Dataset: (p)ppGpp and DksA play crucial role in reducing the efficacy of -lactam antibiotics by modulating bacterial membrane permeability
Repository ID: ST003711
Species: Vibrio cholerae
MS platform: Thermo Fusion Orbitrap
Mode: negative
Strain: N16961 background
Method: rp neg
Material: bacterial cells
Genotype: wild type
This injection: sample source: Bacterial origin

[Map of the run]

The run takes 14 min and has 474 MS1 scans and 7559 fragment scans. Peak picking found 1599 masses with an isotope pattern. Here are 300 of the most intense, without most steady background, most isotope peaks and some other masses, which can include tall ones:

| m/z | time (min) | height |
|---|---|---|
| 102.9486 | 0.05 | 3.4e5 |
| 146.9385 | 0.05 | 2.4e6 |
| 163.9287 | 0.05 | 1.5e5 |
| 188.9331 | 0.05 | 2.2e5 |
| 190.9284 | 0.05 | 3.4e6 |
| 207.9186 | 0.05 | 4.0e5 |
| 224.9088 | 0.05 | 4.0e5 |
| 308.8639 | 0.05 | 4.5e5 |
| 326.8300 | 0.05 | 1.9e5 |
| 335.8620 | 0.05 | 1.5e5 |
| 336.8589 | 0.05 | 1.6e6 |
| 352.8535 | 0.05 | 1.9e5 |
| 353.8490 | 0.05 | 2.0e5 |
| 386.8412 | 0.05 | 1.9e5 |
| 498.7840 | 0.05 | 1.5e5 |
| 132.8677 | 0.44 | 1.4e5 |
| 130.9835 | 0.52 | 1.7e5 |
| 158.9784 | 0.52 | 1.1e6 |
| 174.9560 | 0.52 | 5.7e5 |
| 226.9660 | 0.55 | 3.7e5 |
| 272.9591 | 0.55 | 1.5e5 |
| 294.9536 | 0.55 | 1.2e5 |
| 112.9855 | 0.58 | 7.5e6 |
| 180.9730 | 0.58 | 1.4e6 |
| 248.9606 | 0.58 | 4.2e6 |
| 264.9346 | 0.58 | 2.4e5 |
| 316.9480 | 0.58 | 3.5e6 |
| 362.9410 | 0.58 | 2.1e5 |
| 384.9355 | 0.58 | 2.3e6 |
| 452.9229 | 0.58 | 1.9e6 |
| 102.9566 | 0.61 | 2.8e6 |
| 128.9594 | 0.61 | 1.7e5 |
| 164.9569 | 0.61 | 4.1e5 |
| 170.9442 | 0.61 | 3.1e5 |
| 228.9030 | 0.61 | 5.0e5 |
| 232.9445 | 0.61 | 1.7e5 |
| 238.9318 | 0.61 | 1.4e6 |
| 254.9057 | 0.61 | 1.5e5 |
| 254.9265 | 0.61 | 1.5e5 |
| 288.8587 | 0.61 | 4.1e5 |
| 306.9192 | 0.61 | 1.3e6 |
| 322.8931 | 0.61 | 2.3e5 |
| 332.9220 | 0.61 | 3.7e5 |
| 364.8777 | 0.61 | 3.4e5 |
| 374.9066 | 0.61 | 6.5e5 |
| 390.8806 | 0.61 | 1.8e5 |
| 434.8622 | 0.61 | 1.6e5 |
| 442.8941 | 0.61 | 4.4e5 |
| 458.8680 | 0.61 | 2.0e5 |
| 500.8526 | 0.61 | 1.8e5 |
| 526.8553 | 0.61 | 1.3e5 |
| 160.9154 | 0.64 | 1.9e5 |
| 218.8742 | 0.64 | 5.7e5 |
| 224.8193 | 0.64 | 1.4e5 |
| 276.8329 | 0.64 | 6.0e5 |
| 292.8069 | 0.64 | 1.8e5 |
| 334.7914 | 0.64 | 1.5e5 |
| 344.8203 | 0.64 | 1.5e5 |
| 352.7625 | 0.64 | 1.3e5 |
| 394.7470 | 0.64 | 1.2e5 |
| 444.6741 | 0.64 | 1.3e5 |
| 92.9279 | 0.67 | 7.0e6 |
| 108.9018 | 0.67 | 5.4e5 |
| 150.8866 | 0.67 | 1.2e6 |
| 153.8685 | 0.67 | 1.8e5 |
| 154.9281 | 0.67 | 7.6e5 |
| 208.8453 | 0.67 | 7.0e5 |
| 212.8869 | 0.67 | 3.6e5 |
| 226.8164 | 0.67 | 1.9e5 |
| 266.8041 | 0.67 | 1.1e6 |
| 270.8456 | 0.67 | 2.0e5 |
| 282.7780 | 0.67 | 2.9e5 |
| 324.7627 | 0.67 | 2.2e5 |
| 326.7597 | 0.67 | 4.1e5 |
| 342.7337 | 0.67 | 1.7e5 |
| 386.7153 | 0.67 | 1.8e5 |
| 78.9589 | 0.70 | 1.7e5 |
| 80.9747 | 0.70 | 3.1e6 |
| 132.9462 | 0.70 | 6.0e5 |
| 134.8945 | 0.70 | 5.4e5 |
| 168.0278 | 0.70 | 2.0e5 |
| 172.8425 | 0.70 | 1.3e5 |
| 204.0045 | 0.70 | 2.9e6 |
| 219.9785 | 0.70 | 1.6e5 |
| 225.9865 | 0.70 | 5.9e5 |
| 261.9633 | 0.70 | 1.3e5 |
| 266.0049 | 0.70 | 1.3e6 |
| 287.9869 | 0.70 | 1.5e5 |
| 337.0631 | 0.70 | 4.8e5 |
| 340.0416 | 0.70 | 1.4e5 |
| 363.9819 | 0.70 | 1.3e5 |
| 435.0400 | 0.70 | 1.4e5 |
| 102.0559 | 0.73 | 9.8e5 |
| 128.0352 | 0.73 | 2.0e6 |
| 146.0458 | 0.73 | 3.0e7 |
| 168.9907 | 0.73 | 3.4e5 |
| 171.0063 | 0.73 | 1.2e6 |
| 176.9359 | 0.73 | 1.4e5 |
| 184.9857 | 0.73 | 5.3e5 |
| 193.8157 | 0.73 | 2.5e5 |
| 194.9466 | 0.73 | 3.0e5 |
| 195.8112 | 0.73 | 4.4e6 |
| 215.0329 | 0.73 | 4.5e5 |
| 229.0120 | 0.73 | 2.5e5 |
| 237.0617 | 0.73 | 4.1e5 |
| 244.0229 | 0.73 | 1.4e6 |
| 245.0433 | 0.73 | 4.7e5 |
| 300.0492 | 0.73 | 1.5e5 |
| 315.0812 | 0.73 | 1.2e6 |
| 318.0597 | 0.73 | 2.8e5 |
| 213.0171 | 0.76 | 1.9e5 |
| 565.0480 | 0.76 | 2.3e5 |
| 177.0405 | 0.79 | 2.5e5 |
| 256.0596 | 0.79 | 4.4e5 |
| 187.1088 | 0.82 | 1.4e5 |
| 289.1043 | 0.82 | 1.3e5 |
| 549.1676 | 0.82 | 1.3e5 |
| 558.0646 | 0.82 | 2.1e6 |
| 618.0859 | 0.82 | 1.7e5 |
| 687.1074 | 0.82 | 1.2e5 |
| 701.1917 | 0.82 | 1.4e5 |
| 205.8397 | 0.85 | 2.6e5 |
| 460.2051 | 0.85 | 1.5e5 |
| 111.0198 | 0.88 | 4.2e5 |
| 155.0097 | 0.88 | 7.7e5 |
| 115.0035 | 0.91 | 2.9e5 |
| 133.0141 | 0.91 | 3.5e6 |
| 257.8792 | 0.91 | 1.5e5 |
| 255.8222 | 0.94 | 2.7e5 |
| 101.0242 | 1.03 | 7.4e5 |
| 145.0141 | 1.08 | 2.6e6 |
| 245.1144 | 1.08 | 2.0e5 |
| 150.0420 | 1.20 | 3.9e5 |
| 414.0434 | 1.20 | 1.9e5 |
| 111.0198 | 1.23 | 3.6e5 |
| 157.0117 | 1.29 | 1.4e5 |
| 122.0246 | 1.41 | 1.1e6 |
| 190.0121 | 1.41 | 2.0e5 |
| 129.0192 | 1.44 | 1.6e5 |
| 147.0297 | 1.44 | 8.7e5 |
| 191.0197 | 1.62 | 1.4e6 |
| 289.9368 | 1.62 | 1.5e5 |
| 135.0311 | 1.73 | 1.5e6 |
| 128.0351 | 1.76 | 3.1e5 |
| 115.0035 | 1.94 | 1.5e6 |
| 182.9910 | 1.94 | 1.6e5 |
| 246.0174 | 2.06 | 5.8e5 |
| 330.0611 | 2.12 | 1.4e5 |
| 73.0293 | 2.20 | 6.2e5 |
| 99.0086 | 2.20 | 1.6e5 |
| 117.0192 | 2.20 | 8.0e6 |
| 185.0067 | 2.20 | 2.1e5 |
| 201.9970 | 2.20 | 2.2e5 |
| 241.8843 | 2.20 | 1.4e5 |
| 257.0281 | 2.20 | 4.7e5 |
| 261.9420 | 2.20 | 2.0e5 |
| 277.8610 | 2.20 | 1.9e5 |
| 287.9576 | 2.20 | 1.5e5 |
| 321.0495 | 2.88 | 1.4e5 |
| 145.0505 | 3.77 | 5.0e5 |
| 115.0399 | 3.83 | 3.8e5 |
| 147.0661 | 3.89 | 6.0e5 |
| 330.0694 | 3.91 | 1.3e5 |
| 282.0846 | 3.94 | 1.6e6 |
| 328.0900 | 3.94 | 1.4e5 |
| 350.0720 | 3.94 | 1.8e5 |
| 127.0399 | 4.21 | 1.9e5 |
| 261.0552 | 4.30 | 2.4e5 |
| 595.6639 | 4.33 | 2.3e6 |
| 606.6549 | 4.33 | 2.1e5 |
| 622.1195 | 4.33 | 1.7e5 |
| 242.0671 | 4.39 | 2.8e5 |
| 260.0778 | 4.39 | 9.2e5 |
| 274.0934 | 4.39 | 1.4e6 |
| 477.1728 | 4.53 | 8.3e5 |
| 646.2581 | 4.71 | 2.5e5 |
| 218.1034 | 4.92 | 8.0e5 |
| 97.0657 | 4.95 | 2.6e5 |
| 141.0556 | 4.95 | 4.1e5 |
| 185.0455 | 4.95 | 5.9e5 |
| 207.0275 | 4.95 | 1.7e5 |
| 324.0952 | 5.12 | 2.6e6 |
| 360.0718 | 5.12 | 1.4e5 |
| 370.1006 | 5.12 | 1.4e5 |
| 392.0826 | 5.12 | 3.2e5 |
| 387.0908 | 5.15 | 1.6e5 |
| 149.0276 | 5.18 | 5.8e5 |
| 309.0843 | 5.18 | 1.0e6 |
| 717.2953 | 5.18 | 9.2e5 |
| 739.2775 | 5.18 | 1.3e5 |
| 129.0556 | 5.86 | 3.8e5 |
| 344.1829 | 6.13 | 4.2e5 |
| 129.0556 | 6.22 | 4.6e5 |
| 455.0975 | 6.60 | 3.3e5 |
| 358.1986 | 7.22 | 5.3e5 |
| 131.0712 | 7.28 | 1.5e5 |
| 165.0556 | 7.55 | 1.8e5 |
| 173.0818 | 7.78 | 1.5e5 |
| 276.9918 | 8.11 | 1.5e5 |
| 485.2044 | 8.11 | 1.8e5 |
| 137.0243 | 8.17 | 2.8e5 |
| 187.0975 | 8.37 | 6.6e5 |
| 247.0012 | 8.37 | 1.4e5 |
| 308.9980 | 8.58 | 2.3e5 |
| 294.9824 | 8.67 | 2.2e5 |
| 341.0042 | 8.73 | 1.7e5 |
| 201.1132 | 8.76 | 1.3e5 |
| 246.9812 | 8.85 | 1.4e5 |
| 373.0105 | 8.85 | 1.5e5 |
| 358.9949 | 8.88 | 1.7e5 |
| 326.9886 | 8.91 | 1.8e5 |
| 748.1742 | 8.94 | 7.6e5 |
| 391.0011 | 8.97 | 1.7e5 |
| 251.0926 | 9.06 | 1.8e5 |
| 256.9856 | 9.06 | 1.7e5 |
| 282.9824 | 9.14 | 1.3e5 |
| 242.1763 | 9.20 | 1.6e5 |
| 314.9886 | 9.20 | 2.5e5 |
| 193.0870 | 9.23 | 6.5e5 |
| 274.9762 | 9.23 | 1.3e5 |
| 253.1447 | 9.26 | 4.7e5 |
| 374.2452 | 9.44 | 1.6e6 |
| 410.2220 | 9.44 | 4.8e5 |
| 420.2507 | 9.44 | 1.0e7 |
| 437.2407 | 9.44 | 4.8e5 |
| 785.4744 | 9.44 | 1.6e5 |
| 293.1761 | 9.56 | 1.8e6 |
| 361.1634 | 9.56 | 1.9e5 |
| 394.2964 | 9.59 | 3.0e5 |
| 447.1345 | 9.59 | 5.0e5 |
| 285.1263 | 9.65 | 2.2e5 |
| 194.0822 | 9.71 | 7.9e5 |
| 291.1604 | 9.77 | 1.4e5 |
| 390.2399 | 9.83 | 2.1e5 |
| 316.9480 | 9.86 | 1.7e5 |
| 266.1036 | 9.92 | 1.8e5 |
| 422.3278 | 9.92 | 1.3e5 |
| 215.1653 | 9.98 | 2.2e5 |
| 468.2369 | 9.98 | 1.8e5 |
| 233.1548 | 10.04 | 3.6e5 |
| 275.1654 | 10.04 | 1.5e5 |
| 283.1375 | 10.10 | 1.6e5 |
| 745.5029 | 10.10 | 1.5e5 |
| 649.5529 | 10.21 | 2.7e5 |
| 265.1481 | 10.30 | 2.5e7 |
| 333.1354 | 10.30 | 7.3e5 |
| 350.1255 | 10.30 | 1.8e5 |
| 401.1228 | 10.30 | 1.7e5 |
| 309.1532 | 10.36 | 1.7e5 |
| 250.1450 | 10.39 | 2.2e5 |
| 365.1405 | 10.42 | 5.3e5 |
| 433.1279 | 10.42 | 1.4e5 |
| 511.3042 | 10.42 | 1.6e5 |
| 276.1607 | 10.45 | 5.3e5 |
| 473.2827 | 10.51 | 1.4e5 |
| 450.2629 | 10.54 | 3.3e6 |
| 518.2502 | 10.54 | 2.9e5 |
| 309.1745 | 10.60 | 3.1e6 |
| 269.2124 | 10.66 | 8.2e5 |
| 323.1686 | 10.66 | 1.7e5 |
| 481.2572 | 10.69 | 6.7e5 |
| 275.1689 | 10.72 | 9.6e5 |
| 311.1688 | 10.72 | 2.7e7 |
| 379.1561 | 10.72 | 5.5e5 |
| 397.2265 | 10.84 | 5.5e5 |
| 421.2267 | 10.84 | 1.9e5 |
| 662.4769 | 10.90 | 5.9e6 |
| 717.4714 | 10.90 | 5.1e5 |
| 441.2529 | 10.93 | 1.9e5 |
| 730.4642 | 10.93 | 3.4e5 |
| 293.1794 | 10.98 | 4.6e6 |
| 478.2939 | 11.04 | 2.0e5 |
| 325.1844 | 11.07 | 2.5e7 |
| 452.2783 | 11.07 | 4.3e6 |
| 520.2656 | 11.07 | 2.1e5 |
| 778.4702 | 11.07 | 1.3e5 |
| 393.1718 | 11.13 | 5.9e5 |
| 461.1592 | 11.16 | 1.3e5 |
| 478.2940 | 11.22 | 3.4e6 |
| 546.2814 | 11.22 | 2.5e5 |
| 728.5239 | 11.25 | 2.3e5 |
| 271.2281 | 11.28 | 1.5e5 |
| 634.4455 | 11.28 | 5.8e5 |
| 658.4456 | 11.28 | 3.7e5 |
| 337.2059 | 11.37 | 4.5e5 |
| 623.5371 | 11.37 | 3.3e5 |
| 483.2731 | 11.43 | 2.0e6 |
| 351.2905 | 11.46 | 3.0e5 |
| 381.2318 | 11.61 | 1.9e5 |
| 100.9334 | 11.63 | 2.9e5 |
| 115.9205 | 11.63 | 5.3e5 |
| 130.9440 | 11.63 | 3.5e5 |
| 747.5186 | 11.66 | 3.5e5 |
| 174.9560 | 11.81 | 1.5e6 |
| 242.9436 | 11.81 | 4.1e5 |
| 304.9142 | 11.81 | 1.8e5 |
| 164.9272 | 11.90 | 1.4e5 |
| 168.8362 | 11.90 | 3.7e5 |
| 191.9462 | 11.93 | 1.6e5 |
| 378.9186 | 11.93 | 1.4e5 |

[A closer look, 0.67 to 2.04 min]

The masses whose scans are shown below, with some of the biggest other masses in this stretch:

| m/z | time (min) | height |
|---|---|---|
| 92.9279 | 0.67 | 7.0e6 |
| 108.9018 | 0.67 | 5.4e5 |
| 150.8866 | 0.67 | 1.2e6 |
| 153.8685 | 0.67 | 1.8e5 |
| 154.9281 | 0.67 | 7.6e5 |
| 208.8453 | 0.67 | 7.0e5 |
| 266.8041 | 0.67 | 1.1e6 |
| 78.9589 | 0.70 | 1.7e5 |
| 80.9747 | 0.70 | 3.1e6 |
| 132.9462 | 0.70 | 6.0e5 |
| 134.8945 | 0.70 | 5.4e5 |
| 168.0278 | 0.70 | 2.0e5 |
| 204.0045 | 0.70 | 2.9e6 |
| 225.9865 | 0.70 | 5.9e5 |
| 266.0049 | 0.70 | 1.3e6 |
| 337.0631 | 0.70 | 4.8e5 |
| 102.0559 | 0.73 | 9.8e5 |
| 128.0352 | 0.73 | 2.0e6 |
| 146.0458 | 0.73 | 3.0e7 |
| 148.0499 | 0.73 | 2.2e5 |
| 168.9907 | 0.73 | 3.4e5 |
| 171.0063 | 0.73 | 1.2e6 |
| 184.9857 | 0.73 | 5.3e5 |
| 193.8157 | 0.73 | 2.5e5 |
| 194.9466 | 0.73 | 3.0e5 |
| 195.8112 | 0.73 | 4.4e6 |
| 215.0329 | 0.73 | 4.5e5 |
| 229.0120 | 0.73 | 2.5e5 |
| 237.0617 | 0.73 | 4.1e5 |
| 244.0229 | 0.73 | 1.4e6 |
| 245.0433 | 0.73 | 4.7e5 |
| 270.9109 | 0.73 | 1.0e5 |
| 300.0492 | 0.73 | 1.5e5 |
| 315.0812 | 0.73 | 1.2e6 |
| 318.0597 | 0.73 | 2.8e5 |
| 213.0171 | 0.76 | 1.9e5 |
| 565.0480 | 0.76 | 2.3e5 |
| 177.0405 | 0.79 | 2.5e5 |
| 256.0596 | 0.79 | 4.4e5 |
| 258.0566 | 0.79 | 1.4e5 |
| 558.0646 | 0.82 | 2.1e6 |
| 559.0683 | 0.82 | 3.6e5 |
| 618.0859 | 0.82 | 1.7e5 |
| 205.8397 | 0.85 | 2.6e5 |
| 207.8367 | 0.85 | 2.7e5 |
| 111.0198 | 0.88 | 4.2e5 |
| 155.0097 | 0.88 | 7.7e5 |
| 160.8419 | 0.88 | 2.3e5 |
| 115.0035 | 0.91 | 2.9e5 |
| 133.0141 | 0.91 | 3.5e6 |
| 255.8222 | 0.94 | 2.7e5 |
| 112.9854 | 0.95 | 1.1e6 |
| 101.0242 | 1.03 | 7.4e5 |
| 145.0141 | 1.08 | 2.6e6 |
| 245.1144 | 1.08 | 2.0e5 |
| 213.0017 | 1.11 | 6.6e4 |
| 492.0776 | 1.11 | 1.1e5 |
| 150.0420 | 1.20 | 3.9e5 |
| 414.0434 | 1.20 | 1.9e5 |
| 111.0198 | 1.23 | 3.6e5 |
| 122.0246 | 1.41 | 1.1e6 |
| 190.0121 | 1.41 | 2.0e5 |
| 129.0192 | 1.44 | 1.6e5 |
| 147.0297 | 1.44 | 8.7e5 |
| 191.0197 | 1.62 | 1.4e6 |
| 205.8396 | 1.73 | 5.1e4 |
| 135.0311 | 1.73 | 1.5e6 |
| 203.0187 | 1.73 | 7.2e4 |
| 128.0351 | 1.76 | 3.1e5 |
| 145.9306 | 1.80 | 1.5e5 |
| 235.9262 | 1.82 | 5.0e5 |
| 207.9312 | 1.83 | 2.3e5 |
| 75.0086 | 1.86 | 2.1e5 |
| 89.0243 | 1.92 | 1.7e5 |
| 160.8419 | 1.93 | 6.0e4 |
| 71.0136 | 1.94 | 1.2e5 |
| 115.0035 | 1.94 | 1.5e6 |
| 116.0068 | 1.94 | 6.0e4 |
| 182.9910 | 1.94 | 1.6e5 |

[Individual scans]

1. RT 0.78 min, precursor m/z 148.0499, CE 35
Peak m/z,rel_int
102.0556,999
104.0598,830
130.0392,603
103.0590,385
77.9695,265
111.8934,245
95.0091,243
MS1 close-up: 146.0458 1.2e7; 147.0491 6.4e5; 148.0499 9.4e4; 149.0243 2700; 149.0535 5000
Losses from the precursor: H2O to 130.0392, CO2 to 104.0598.

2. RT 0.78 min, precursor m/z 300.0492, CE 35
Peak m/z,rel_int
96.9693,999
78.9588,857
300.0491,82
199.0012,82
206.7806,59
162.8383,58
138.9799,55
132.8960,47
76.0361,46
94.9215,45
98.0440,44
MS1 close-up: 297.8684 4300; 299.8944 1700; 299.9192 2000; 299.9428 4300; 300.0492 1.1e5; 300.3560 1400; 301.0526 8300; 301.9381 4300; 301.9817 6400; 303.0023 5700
[M-H]- of C8H16NO9P; best candidate, uncertain: N-Acetyl-D-Glucosamine 6-Phosphate, CC(=O)NC1C(O)OC(COP(=O)(O)O)C(O)C1O. Estimated probability 0.60. Likely class: Organooxygen compounds.
Structure candidates for C8H16NO9P [M-H]-, most likely first:
  60% N-Acetyl-D-Glucosamine 6-Phosphate, CC(=O)NC1C(O)OC(COP(=O)(O)O)C(O)C1O
  7% CC(=O)NC(C=O)C(O)C(O)C(O)COP(=O)(O)O
  33% something else
Annotated peaks:
  78.9588 O3P-
  96.9693 H2O4P-
  138.9799 C2H4O5P-
  199.0012 C4H8O7P-
  300.0491 precursor

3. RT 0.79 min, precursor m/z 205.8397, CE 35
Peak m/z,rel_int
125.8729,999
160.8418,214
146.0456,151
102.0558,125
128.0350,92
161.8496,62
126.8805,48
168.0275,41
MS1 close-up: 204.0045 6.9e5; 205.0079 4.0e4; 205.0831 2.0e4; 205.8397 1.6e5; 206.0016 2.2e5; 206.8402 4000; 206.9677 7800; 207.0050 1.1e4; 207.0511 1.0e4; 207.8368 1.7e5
Reads as inorganic or metal-containing ion. Estimated probability 0.80. The spectrum may be mixed.

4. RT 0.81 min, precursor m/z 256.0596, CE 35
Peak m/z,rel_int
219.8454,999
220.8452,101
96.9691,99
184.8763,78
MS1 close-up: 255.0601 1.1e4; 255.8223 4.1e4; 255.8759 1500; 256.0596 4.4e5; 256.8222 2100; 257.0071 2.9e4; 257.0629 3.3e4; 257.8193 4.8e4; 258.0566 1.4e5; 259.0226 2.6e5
Reads as inorganic or metal-containing ion. Estimated probability 0.80.

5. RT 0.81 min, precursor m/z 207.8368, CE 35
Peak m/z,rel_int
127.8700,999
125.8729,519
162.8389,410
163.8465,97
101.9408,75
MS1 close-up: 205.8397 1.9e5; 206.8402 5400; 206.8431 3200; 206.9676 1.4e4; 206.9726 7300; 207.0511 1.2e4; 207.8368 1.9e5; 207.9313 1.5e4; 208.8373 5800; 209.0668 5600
Reads as inorganic or metal-containing ion. Estimated probability 0.80.

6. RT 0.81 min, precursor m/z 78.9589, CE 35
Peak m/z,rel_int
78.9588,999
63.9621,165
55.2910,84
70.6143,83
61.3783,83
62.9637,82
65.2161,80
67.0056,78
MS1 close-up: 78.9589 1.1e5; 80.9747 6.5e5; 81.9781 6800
Appears at about the same time as scan 2, which has this ion among its fragments, so it may be a piece formed before the scan. Going by this scan only: The ion is O3P-. May be an in-source fragment.

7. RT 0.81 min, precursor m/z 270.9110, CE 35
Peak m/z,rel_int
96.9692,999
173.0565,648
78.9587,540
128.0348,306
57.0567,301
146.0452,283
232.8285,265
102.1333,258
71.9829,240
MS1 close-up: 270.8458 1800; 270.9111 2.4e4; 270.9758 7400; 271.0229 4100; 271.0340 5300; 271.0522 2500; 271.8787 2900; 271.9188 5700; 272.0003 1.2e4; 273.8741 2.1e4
Not annotated.

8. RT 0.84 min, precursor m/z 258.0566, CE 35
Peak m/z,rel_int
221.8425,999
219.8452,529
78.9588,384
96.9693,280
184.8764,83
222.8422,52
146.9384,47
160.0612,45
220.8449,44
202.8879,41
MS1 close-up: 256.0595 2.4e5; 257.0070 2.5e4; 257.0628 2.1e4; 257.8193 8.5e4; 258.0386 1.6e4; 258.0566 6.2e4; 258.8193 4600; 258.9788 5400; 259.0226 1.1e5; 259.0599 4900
Reads as inorganic or metal-containing ion. Estimated probability 0.80. The spectrum may be mixed.

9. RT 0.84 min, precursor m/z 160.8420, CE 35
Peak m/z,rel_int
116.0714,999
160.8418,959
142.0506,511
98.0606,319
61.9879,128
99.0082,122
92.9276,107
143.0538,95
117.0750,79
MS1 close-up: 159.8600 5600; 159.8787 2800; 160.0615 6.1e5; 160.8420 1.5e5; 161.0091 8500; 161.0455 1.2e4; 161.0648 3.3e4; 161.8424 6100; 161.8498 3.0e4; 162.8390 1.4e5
No annotation.

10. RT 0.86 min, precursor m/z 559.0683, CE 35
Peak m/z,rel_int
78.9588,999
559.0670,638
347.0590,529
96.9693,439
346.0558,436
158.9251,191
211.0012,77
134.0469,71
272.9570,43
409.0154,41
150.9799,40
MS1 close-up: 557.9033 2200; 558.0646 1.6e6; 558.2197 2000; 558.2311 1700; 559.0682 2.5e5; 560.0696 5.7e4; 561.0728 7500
[M-H]- of C15H23N5O14P2; a weak lead is Adenosine 5'-diphosphoribose, Nc1ncnc2c1ncn2C1OC(COP(=O)(O)OP(=O)(O)OCC2OC(O)C(O)C2O)C(O)C1O or something close to it. Estimated probability 0.51. Likely class: Purine nucleotides. The selected precursor is its M+1 isotope peak.

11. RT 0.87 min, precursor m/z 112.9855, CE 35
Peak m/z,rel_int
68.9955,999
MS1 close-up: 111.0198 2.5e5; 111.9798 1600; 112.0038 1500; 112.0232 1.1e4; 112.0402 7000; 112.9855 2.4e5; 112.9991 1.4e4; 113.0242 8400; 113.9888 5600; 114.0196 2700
[M-H]- of C2HF3O2, probably Trifluoroacetic acid, O=C(O)C(F)(F)F. Estimated probability 0.77. Likely class: Carboxylic acids and derivatives.
Structure candidates for C2HF3O2 [M-H]-, most likely first:
  77% Trifluoroacetic acid, O=C(O)C(F)(F)F
  23% something else
Annotated peaks:
  68.9955 CF3- (CO2 lost)

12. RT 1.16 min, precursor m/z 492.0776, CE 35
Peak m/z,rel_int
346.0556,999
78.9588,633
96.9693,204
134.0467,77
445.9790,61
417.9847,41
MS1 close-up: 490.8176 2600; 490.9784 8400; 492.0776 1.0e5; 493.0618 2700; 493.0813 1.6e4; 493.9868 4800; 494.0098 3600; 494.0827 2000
Likely formula C15H20N5O12P ([M-H]-, ion C15H19N5O12P-). Estimated probability 0.96. Likely class: Purine nucleotides.
Structure candidates, most likely first:
  16% Nc1ncnc2c1ncn2C1OC(COP(=O)(O)OC(=O)C(O)C(O)C(O)C=O)C(O)C1O as [M-H]- (in silico)
  5% Nc1ncnc2c1ncn2C1OC(COP(=O)(O)OC2OC(C(=O)O)C(O)C2O)C(O)C1O as [M-H]- (in silico)
  4% Adenylosuccinate, Nc1ncnc2c1ncn2C1OC(COP(=O)(O)OC(=O)CCC(=O)O)C(O)C1O as [M+HCOO]-
  75% something else
Annotated peaks:
  78.9588 O3P-
  96.9693 H2O4P-
  134.0467 C5H4N5-
  346.0556 C10H13N5O7P-

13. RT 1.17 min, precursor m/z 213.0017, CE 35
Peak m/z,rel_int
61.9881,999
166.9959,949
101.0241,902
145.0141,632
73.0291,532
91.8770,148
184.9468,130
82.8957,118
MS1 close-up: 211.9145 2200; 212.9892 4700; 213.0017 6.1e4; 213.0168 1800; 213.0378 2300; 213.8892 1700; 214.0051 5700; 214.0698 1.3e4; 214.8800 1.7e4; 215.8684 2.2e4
The ion is C6H6NaO7-. Another ion of the same compound would help confirm this. Estimated probability 0.98.
Annotated peaks:
  73.0291 C3H5O2-
  101.0241 C4H5O3-
  145.0141 C5H5O5- (CHNaO2 lost)
  166.9959 C5H4NaO5- (CH2O2 lost)

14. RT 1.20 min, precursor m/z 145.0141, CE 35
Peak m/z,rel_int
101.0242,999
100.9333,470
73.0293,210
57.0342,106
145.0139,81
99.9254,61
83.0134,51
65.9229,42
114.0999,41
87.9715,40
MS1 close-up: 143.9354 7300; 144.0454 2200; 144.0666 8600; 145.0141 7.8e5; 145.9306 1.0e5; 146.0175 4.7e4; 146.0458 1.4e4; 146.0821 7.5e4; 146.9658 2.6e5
Alpha-ketoglutaric acid, C5H6O5, [M-H]-, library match (level 2). SMILES O=C(O)CCC(=O)C(=O)O.
Annotated peaks:
  57.0342 C3H5O- (C2O4 lost)
  73.0293 C3H5O2- (C2O3 lost)
  101.0242 C4H5O3- (CO2 lost)
  145.0139 precursor

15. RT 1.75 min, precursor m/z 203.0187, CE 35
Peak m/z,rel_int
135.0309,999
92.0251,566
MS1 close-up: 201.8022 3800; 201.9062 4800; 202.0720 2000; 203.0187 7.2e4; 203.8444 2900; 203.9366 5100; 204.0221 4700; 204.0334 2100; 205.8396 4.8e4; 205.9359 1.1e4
Likely formula C5H4N4O ([M-H+HCOONa]-, ion C6H4N4NaO3-). Estimated probability 0.93. Likely class: Imidazopyrimidines. Another ion of the same compound would help confirm this.
Annotated peaks:
  92.0251 C4H2N3-
  135.0309 C5H3N4O- (CHNaO2 lost)

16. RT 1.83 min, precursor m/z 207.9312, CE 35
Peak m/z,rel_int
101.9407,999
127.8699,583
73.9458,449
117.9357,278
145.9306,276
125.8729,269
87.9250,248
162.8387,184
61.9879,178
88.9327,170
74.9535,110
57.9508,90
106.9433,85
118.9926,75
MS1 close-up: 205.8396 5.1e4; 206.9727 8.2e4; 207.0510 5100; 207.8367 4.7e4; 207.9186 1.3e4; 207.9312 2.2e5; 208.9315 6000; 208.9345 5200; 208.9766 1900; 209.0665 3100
Reads as inorganic or metal-containing ion. Estimated probability 0.80.

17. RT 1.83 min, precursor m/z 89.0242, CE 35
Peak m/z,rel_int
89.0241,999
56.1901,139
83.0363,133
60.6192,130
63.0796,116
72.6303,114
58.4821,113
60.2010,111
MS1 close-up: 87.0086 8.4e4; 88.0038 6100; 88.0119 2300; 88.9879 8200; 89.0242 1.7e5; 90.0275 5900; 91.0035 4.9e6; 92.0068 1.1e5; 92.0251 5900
The ion is C3H5O3-. This scan alone may not settle the call.

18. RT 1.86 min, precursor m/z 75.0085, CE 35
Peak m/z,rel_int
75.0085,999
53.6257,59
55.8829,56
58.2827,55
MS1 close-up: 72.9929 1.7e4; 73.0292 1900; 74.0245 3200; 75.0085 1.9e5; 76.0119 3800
The ion is C2H3O3-. This scan alone may not settle the call.

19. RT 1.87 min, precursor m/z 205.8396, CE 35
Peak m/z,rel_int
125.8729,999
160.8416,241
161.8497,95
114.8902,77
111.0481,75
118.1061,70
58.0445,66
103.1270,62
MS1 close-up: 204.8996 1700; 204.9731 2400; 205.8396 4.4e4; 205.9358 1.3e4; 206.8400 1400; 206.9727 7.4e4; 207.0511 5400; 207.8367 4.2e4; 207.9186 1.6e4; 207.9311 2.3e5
Reads as inorganic or metal-containing ion. Estimated probability 0.80.

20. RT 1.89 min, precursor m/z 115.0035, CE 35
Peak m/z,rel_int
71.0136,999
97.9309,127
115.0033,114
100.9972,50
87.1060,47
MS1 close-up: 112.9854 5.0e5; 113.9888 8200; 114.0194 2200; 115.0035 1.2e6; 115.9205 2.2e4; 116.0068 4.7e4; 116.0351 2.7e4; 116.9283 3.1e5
The ion is C4H3O4-. Estimated probability 0.92.
Annotated peaks:
  71.0136 C3H3O2- (CO2 lost)
  115.0033 precursor

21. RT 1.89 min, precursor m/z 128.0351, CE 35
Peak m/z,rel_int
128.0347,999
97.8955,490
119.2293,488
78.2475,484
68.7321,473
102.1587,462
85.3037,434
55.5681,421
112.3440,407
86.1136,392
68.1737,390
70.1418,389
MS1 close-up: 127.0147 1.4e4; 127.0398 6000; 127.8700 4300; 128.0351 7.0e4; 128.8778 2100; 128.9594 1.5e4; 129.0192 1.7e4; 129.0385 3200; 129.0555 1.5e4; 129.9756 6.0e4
Best ion formula, uncertain: C5H6NO3-. May be an in-source fragment. Some main peaks are unassigned, so the spectrum may be mixed.

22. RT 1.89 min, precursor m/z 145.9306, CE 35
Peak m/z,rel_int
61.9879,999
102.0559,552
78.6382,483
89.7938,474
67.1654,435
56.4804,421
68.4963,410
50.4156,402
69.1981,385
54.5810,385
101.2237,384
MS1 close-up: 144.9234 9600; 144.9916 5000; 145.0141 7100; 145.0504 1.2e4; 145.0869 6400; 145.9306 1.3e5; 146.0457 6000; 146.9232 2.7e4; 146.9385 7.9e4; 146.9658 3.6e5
Reads as inorganic or metal-containing ion. This scan alone may not settle the call. Estimated probability 0.78.

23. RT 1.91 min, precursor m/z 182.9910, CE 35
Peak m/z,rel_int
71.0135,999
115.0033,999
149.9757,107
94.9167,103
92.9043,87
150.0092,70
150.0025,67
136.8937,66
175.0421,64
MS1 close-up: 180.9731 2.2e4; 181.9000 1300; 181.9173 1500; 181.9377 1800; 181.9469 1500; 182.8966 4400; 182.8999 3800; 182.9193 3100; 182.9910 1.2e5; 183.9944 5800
[M-H+HCOONa]- of C4H4O4; best candidate, uncertain: Fumaric acid, O=C(O)C=CC(=O)O. Another ion of the same compound would help confirm this. Estimated probability 0.62.
Annotated peaks:
  71.0135 C3H3O2-
  115.0033 C4H3O4- (CHNaO2 lost)

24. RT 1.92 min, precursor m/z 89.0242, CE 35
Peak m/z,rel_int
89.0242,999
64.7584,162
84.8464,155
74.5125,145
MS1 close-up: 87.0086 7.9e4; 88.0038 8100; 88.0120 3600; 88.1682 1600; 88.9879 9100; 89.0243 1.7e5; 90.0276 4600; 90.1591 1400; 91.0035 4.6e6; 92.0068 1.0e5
The ion is C3H5O3-. This scan alone may not settle the call.

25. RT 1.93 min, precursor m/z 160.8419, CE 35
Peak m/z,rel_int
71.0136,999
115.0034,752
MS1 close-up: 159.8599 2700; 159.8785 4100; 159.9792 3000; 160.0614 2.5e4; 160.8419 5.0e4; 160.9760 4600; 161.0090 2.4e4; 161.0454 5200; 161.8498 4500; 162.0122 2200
No confident match or formula.

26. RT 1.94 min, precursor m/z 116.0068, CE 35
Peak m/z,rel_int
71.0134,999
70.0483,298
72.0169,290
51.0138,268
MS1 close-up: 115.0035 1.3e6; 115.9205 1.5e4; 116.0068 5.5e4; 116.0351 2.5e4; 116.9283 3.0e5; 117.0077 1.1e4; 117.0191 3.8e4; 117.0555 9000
[M-H]- of C4H4O4; best candidate, uncertain: Fumaric acid, O=C(O)C=CC(=O)O. The selected precursor is its M+1 isotope peak. Estimated probability 0.62.

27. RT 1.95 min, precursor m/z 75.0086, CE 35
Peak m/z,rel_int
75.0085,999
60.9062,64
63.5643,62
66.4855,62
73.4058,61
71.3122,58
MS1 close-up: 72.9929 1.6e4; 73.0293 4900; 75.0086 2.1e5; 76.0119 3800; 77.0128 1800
The ion is C2H3O3-. This scan alone may not settle the call.

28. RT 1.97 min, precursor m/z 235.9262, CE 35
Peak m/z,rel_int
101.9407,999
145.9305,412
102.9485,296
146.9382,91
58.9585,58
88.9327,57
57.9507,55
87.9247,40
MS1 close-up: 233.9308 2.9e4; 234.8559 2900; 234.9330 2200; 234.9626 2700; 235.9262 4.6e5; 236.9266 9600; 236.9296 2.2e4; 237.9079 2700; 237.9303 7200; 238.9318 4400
Reads as inorganic or metal-containing ion. Estimated probability 0.80.

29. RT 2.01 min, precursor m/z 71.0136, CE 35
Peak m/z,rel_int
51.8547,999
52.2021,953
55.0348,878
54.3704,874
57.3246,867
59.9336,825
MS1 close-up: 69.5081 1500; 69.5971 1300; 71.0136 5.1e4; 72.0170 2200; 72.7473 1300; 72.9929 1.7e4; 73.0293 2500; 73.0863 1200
Elutes with scan 23, whose fragments include this mass, so it may be a piece formed before the scan. From this scan alone: Best ion formula, uncertain: C3H3O2-. May be an in-source fragment. Some main peaks are unassigned, so the spectrum may be mixed.

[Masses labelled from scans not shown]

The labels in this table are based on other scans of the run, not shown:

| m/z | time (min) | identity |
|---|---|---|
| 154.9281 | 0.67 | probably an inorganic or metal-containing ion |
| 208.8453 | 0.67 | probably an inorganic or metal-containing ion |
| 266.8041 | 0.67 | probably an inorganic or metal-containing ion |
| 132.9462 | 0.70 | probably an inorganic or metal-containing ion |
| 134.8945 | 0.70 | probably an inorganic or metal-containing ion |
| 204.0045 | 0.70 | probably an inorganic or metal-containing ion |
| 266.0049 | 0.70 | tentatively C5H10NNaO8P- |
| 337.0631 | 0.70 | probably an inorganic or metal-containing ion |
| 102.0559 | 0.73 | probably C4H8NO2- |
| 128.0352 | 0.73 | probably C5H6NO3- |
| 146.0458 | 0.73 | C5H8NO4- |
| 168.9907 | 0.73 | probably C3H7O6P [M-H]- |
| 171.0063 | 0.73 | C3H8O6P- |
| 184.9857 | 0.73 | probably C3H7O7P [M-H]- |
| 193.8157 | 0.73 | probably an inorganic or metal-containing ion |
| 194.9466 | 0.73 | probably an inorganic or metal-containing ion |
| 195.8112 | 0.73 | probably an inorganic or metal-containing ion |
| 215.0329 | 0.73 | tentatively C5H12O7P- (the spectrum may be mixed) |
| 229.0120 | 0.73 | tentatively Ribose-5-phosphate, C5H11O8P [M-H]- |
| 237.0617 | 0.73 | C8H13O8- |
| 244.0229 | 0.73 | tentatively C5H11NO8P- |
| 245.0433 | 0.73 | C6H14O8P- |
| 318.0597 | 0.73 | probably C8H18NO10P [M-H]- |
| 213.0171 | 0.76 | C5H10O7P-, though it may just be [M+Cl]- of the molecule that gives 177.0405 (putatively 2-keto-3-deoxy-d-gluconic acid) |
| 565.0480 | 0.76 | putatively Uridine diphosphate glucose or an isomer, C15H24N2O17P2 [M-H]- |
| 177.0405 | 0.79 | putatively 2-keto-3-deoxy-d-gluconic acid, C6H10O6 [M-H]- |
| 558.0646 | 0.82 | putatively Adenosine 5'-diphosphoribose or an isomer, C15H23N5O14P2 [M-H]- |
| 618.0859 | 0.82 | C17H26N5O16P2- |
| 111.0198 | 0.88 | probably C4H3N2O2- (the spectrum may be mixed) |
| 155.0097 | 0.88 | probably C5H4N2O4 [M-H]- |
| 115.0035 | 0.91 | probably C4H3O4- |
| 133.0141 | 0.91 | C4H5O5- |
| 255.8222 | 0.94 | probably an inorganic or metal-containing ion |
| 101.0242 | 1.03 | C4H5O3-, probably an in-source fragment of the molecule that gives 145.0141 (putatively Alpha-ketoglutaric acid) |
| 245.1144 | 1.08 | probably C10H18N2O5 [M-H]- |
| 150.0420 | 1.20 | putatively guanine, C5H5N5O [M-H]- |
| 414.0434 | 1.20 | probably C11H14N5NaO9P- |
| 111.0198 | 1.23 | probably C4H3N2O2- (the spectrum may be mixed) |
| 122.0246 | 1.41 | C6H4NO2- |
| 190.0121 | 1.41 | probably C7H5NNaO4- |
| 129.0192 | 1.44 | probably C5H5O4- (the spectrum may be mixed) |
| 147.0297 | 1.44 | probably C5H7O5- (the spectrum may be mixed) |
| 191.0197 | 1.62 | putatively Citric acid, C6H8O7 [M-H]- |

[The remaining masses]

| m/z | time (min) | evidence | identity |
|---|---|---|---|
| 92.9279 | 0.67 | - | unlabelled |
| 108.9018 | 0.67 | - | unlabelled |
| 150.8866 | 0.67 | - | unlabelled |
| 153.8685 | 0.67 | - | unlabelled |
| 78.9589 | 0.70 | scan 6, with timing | O3P-, probably an in-source fragment of the molecule that gives 300.0492 (tentatively N-Acetyl-D-Glucosamine 6-Phosphate) |
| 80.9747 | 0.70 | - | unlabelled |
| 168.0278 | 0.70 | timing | probably [M+Na-2H]- of the molecule that gives 146.0458 (C5H9NO4) |
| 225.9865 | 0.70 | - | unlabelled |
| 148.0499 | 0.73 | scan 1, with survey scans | probably an isotope peak of 146.0458 |
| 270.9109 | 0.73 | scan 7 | unlabelled |
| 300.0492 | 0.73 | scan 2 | tentatively N-Acetyl-D-Glucosamine 6-Phosphate, C8H16NO9P [M-H]- |
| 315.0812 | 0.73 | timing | probably [2M+Na-2H]- of the molecule that gives 146.0458 (C5H9NO4) |
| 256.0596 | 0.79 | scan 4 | probably an inorganic or metal-containing ion |
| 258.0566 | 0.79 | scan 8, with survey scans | probably an isotope peak of 256.0596 |
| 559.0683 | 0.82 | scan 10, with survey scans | probably an isotope peak of 558.0646 |
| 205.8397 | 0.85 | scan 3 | probably an inorganic or metal-containing ion |
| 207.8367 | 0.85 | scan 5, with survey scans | probably an isotope peak of 205.8397 |
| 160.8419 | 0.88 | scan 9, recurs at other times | unlabelled (perhaps background, or a peak's tail) |
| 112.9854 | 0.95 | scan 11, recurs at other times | likely Trifluoroacetic acid, C2HF3O2 [M-H]-, usually a lab contaminant (perhaps background, or a peak's tail) |
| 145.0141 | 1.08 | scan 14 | putatively Alpha-ketoglutaric acid, C5H6O5 [M-H]- |
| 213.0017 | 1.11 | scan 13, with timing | probably [M-H+HCOONa]- of the molecule that gives 145.0141 (putatively Alpha-ketoglutaric acid) |
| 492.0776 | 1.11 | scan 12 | probably C15H20N5O12P [M-H]- |
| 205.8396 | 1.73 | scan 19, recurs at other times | probably an inorganic or metal-containing ion (perhaps background, or a peak's tail) |
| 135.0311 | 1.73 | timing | probably [M-H]- of the molecule that gives 203.0187 (C5H4N4O) |
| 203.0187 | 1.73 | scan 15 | probably C5H4N4O [M-H+HCOONa]- |
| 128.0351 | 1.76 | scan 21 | tentatively C5H6NO3- (the spectrum may be mixed) |
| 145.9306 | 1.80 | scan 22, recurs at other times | probably an inorganic or metal-containing ion (perhaps background, or a peak's tail) |
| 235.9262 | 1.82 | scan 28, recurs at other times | probably an inorganic or metal-containing ion (perhaps background, or a peak's tail) |
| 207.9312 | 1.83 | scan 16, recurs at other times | probably an inorganic or metal-containing ion (perhaps background, or a peak's tail) |
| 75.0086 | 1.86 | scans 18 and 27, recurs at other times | probably C2H3O3- (perhaps background, or a peak's tail) |
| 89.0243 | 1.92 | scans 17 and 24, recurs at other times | probably C3H5O3- (perhaps background, or a peak's tail) |
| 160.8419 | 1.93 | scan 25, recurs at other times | unlabelled (perhaps background, or a peak's tail) |
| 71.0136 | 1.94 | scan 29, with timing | C3H3O2-, probably an in-source fragment of the molecule that gives 182.9910 (tentatively Fumaric acid) |
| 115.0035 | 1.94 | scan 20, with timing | probably [M-H]- of the molecule that gives 182.9910 (tentatively Fumaric acid) |
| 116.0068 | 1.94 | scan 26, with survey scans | probably an isotope peak of 115.0035 |
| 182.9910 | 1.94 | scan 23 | tentatively Fumaric acid, C4H4O4 [M-H+HCOONa]- |

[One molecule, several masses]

- At 0.73 min, 2 masses probably come from one molecule, tentatively N-Acetyl-D-Glucosamine 6-Phosphate (C8H16NO9P): 300.0492 [M-H]- and 78.9589 fragment.
- At 0.73 min, 3 masses probably come from one molecule, C5H9NO4: 146.0458 [M-H]-, 168.0278 [M+Na-2H]- and 315.0812 [2M+Na-2H]-.
- At 1.08 min, 3 masses probably come from one molecule, putatively Alpha-ketoglutaric acid (C5H6O5): 145.0141 [M-H]-, 213.0017 [M-H+HCOONa]- and 101.0242 fragment.
- At 1.73 min, 2 masses probably come from one molecule, C5H4N4O: 203.0187 [M-H+HCOONa]- and 135.0311 [M-H]-.
- At 1.94 min, 3 masses probably come from one molecule, tentatively Fumaric acid (C4H4O4): 182.9910 [M-H+HCOONa]-, 115.0035 [M-H]- and 71.0136 fragment.